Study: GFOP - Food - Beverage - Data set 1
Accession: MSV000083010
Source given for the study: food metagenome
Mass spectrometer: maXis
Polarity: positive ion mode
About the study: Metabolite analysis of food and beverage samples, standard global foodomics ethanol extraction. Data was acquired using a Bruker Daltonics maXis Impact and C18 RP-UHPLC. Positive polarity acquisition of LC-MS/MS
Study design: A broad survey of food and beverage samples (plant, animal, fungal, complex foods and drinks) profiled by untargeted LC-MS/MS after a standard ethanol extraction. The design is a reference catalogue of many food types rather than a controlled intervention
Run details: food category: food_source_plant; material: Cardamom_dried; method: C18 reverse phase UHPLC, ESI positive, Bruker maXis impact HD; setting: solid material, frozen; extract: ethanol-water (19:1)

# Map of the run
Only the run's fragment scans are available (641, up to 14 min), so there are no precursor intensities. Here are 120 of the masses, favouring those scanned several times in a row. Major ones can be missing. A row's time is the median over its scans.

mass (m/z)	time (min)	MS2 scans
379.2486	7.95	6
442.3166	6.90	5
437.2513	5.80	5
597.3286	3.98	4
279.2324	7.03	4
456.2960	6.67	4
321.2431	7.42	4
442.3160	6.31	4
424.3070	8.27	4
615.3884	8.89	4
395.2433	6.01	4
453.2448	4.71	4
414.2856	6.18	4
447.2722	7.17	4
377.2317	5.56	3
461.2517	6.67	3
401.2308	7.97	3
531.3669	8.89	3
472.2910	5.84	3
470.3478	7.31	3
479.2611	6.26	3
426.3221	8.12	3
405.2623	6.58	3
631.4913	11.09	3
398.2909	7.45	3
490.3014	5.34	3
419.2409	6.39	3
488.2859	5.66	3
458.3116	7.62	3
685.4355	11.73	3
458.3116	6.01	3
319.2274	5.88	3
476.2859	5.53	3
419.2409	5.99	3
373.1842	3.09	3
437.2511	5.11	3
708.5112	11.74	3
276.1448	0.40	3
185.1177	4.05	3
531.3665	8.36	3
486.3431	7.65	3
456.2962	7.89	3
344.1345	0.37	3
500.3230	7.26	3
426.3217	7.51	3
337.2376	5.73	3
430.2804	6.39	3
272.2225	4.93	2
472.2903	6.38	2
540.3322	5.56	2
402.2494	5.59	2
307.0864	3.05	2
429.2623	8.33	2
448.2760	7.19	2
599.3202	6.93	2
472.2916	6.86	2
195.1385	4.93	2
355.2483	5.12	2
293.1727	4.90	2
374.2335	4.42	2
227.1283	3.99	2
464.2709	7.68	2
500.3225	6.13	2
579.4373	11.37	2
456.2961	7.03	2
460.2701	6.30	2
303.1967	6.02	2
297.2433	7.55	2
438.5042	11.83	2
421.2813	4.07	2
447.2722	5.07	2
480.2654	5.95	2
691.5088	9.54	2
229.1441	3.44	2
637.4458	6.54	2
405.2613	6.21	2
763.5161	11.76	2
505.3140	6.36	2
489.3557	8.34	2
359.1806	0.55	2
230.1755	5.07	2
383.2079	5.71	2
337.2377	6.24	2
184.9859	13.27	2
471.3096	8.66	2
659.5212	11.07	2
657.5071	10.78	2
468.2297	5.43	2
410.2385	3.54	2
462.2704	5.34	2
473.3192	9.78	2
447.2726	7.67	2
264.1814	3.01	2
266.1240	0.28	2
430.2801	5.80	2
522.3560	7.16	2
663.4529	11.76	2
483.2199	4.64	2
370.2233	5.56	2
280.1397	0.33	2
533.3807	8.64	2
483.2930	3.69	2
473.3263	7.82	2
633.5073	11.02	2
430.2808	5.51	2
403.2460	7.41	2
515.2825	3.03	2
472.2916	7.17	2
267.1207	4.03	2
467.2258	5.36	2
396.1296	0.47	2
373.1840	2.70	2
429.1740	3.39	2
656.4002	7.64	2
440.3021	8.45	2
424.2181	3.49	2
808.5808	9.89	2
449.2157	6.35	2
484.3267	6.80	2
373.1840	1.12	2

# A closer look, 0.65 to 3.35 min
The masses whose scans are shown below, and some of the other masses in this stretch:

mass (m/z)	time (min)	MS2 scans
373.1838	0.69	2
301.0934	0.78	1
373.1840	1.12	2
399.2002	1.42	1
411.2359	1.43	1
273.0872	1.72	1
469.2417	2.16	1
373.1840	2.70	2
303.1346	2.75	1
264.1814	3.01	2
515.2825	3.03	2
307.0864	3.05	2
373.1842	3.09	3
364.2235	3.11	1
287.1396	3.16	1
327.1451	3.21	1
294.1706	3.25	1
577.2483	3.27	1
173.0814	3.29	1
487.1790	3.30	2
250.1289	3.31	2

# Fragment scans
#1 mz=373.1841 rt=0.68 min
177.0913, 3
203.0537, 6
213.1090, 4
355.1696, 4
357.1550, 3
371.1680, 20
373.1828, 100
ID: Ion formula probably C16H30NaO8+.

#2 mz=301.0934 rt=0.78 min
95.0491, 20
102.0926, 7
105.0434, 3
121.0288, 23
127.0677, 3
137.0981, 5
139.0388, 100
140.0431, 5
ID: C13H17O8+; most likely C13H16O8 as [M+H]+. No structure assigned. Estimated probability 0.98. Likely class: Organooxygen compounds.
Peak assignments: 95.0491: C6H7O+ | 121.0288: C7H5O2+ | 139.0388: C7H7O3+
Structure candidates for C13H16O8 [M+H]+, most likely first: Benzoic acid + 1O, O-Hex, O=C(O)c1ccc(OC2OC(CO)C(O)C(O)C2O)cc1, p=10% | 1-(4-Hydroxybenzoyl)glucose, O=C(OC1OC(CO)C(O)C(O)C1O)c1ccc(O)cc1, p=9% | none of these, p=81%

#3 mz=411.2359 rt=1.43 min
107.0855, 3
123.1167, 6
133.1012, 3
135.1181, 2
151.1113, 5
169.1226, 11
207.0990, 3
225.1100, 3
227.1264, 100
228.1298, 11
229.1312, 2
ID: C20H36NaO7+; most likely C20H36O7 as [M+Na]+. No structure assigned. Estimated probability 0.98.
Peak assignments: 169.1226: C10H17O2+ | 227.1264: C10H20NaO4+

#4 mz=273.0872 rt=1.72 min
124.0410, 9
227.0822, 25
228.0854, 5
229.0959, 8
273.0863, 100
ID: Ion formula probably C14H13N2O4+. Estimated probability 0.90.
Peak assignments: 227.0822: C13H11N2O2+ loss of CH2O2 | 273.0863: C14H13N2O4+ (precursor)

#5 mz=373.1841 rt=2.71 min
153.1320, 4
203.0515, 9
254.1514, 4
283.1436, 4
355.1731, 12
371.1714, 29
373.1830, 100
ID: The ion is C16H30NaO8+. A better scan would help confirm this.

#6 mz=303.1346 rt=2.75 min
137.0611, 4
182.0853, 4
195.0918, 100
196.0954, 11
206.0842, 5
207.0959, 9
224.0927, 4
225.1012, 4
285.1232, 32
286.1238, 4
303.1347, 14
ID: [M+H]+ of C16H18N2O4; best candidate, uncertain: Aspergillspin B, OCC(O)C(O)CC(O)c1nccc2c1[nH]c1ccccc12. Estimated probability 0.63. Likely class: Harmala alkaloids.
Peak assignments: 137.0611: C8H9O2+ | 195.0918: C13H11N2+ | 285.1232: C16H17N2O3+ loss of H2O | 303.1347: C16H19N2O4+ (precursor)
Structure candidates for C16H18N2O4 [M+H]+, most likely first: Aspergillspin B, OCC(O)C(O)CC(O)c1nccc2c1[nH]c1ccccc12, p=63% | none of these, p=37%

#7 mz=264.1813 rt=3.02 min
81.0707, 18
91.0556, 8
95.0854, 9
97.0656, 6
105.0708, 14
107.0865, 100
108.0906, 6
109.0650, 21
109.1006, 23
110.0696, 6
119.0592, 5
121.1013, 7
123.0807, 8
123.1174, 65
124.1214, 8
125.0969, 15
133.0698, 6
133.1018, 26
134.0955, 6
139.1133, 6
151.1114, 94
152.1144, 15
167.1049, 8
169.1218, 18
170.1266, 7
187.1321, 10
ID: C12H26NO5+; most likely C12H22O5 as [M+NH4]+. No structure assigned. Estimated probability 0.93.
Peak assignments: 81.0707: C6H9+ | 95.0854: C7H11+ | 97.0656: C6H9O+ | 105.0708: C8H9+ | 107.0865: C8H11+ | 109.0650: C7H9O+ | 109.1006: C8H13+ | 123.0807: C8H11O+ | 125.0969: C8H13O+ | 169.1218: C10H17O2+

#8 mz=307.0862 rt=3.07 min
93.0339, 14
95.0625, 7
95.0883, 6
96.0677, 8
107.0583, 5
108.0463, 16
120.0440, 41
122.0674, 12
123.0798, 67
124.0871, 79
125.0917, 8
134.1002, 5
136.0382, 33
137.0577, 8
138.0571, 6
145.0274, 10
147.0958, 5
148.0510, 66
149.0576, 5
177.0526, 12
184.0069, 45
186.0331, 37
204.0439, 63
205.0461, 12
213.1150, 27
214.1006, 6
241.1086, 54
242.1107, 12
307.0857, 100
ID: [M+H]+ of C13H14N4O3S, probably Cc1cc(C)nc(NS(=O)(=O)c2ccc(NC=O)cc2)n1. Estimated probability 0.72. Likely class: Benzene and substituted derivatives.
Peak assignments: 93.0339: C6H5O+ | 120.0440: C7H6NO+ (*c1ccc(NC=O)cc1) | 124.0871: C6H10N3+ (*Nc1nc(C)cc(C)n1) | 136.0382: C5H4N4O+• | 148.0510: C7H6N3O+ | 184.0069: C7H6NO3S+ (*S(=O)(=O)c1ccc(NC=O)cc1) | 186.0331: C6H8N3O2S+ (*S(=O)(=O)Nc1nc(C)cc(C)n1) | 204.0439: C6H10N3O3S+ | 213.1150: C12H13N4+ loss of CH2O3S | 241.1086: C13H13N4O+ loss of H2O2S | 307.0857: C13H15N4O3S+ (precursor)
Structure candidates for C13H14N4O3S [M+H]+, most likely first: Cc1cc(C)nc(NS(=O)(=O)c2ccc(NC=O)cc2)n1, p=72% | none of these, p=28%

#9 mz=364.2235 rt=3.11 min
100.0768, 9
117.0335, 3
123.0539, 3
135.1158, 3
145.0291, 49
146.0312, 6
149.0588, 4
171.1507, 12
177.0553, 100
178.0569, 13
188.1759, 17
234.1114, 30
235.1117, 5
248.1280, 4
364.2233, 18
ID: C19H30N3O4+; most likely C19H29N3O4 as [M+H]+. No structure assigned. Estimated probability 0.98.
Peak assignments: 100.0768: C5H10NO+ | 145.0291: C9H5O2+ | 171.1507: C9H19N2O+ | 177.0553: C10H9O3+ | 188.1759: C9H22N3O+ | 235.1117: C17H15O+ | 248.1280: C14H18NO3+ | 364.2233: C19H30N3O4+ (precursor)
Structure candidates for C19H29N3O4 [M+H]+, most likely first: COc1cc(C=CC(=O)NCCCNCCCCNC(C)=O)ccc1O (in silico), p=12% | COc1cc(C=CC(=O)NCCCCNCCCNC(C)=O)ccc1O (in silico), p=6% | none of these, p=82%

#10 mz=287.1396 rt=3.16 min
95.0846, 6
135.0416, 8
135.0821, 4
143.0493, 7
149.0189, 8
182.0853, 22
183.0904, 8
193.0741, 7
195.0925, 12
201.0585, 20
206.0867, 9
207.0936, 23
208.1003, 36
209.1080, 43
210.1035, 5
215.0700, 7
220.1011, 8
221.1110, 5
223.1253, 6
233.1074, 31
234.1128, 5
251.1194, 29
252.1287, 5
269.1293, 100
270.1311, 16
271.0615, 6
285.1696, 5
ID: C16H19N2O3+; most likely C16H18N2O3 as [M+H]+. No structure assigned. Estimated probability 0.97. Likely class: Harmala alkaloids.
Peak assignments: 143.0493: C10H7O+ | 182.0853: C12H10N2+• | 195.0925: C13H11N2+ loss of C3H8O3 | 208.1003: C14H12N2+• | 209.1080: C14H13N2+ loss of C2H6O3 | 215.0700: C13H11O3+ loss of C3H8N2 | 233.1074: C16H13N2+ loss of 3 H2O | 251.1194: C16H15N2O+ loss of 2 H2O | 269.1293: C16H17N2O2+ loss of H2O
Structure candidates for C16H18N2O3 [M+H]+, most likely first: 5-(9H-pyrido[3,4-b]indol-1-yl)pentane-1,2,5-triol, OCC(O)CCC(O)c1nccc2c1[nH]c1ccccc12 (in silico), p=7% | CC(C(O)CO)C(O)c1nccc2c1[nH]c1ccccc12 (in silico), p=5% | OCC(O)C(O)CCc1nccc2c1[nH]c1ccccc12 (in silico), p=3% | none of these, p=85%

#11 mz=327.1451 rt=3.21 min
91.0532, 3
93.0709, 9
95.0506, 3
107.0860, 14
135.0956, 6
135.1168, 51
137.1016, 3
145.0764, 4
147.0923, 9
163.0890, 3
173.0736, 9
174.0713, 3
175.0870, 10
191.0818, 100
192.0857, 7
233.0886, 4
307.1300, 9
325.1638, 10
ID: Fragments with one fitting formula: 147.0923 C9H11N2+, 107.0860 C8H11+, 93.0709 C7H9+. Candidate ion formulas, none certain: C17H19N4O3+ 0.35.

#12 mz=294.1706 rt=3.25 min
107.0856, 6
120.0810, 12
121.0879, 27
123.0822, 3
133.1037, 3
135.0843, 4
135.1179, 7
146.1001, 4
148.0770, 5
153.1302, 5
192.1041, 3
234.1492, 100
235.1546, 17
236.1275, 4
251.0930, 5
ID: The ion is C16H24NO4+. Estimated probability 0.97.
Peak assignments: 107.0856: C8H11+ | 120.0810: C8H10N+ | 148.0770: C9H10NO+ | 234.1492: C14H20NO2+ loss of C2H4O2

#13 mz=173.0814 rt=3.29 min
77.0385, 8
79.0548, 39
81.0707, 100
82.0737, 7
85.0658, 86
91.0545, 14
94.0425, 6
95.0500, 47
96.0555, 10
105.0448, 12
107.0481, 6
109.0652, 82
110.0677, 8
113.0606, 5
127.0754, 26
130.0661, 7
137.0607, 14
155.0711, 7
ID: C8H13O4+; most likely C8H12O4 as [M+H]+. No structure assigned. Estimated probability 0.80.
Peak assignments: 77.0385: C6H5+ | 79.0548: C6H7+ loss of C2H6O4 | 81.0707: C6H9+ loss of C2H4O4 | 85.0658: C5H9O+ loss of C3H4O3 | 91.0545: C7H7+ | 95.0500: C6H7O+ loss of C2H6O3 | 109.0652: C7H9O+ loss of CH2O2 + H2O | 113.0606: C6H9O2+ loss of C2H4O2 | 127.0754: C7H11O2+ loss of CH2O2 | 137.0607: C8H9O2+ loss of 2 H2O | 155.0711: C8H11O3+ loss of H2O

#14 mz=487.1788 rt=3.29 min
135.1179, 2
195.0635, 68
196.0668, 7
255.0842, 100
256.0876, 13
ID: C20H32NaO12+; most likely C10H16O6 as [2M+Na]+. No structure assigned. This ion alone may not settle the call. Estimated probability 0.91.
Peak assignments: 195.0635: C8H12NaO4+ | 255.0842: C10H16NaO6+

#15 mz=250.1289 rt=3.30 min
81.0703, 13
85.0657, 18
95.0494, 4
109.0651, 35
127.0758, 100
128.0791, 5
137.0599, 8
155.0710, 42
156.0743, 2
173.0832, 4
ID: Appears at about the same time as scan 14, and the two masses fit one molecule, C10H16O6, as [2M+Na]+ there and [M+NH4]+ here. The ion is then C10H20NO6+.
Peak assignments: 81.0703: C6H9+ | 85.0657: C5H9O+ | 109.0651: C7H9O+ | 127.0758: C7H11O2+ | 137.0599: C8H9O2+ | 155.0710: C8H11O3+
Structure candidates for C10H16O6 [M+NH4]+, most likely first: 4-acetyloxyoctanedioic acid, CC(=O)OC(CCCC(=O)O)CCC(=O)O, p=10% | none of these, p=90%

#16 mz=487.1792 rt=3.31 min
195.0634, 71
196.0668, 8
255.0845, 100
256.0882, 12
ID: C20H32NaO12+; most likely C10H16O6 as [2M+Na]+. No structure assigned. This ion alone may not settle the call. Estimated probability 0.92.
Peak assignments: 195.0634: C8H12NaO4+ | 255.0845: C10H16NaO6+

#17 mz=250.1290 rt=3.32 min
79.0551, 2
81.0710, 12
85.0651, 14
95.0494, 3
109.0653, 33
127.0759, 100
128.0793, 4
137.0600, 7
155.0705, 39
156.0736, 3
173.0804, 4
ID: Elutes with scan 14, and together they fit one molecule, C10H16O6, as [2M+Na]+ there and [M+NH4]+ here. The ion is then C10H20NO6+.
Peak assignments: 81.0710: C6H9+ | 85.0651: C5H9O+ | 109.0653: C7H9O+ | 127.0759: C7H11O2+ | 137.0600: C8H9O2+ | 155.0705: C8H11O3+ | 173.0804: C8H13O4+ loss of C2H7NO2
Structure candidates for C10H16O6 [M+NH4]+, most likely first: 4-acetyloxyoctanedioic acid, CC(=O)OC(CCCC(=O)O)CCC(=O)O, p=10% | none of these, p=90%

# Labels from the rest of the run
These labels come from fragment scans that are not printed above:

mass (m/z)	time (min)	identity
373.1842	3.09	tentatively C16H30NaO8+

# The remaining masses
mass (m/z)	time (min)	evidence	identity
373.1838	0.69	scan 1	tentatively C16H30NaO8+
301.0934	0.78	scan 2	probably C13H16O8 [M+H]+
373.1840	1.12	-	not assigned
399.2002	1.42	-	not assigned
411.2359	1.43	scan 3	probably C20H36O7 [M+Na]+
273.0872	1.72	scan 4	tentatively C14H13N2O4+
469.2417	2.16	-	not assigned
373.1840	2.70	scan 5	probably C16H30NaO8+
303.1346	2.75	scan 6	tentatively Aspergillspin B, C16H18N2O4 [M+H]+
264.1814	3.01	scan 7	probably C12H22O5 [M+NH4]+
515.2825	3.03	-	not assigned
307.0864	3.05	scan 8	likely Cc1cc(C)nc(NS(=O)(=O)c2ccc(NC=O)cc2)n1, C13H14N4O3S [M+H]+
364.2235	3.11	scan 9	probably C19H29N3O4 [M+H]+
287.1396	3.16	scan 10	probably C16H18N2O3 [M+H]+
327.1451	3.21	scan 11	not assigned
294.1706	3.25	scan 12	C16H24NO4+
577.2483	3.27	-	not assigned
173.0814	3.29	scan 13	probably C8H12O4 [M+H]+
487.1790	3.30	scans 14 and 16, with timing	probably [2M+Na]+ of the molecule that gives 250.1289 (C10H16O6)
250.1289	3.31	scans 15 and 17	probably C10H16O6 [M+NH4]+

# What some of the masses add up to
- At 3.31 min, 2 masses probably come from one molecule, C10H16O6: 250.1289 [M+NH4]+ and 487.1790 [2M+Na]+.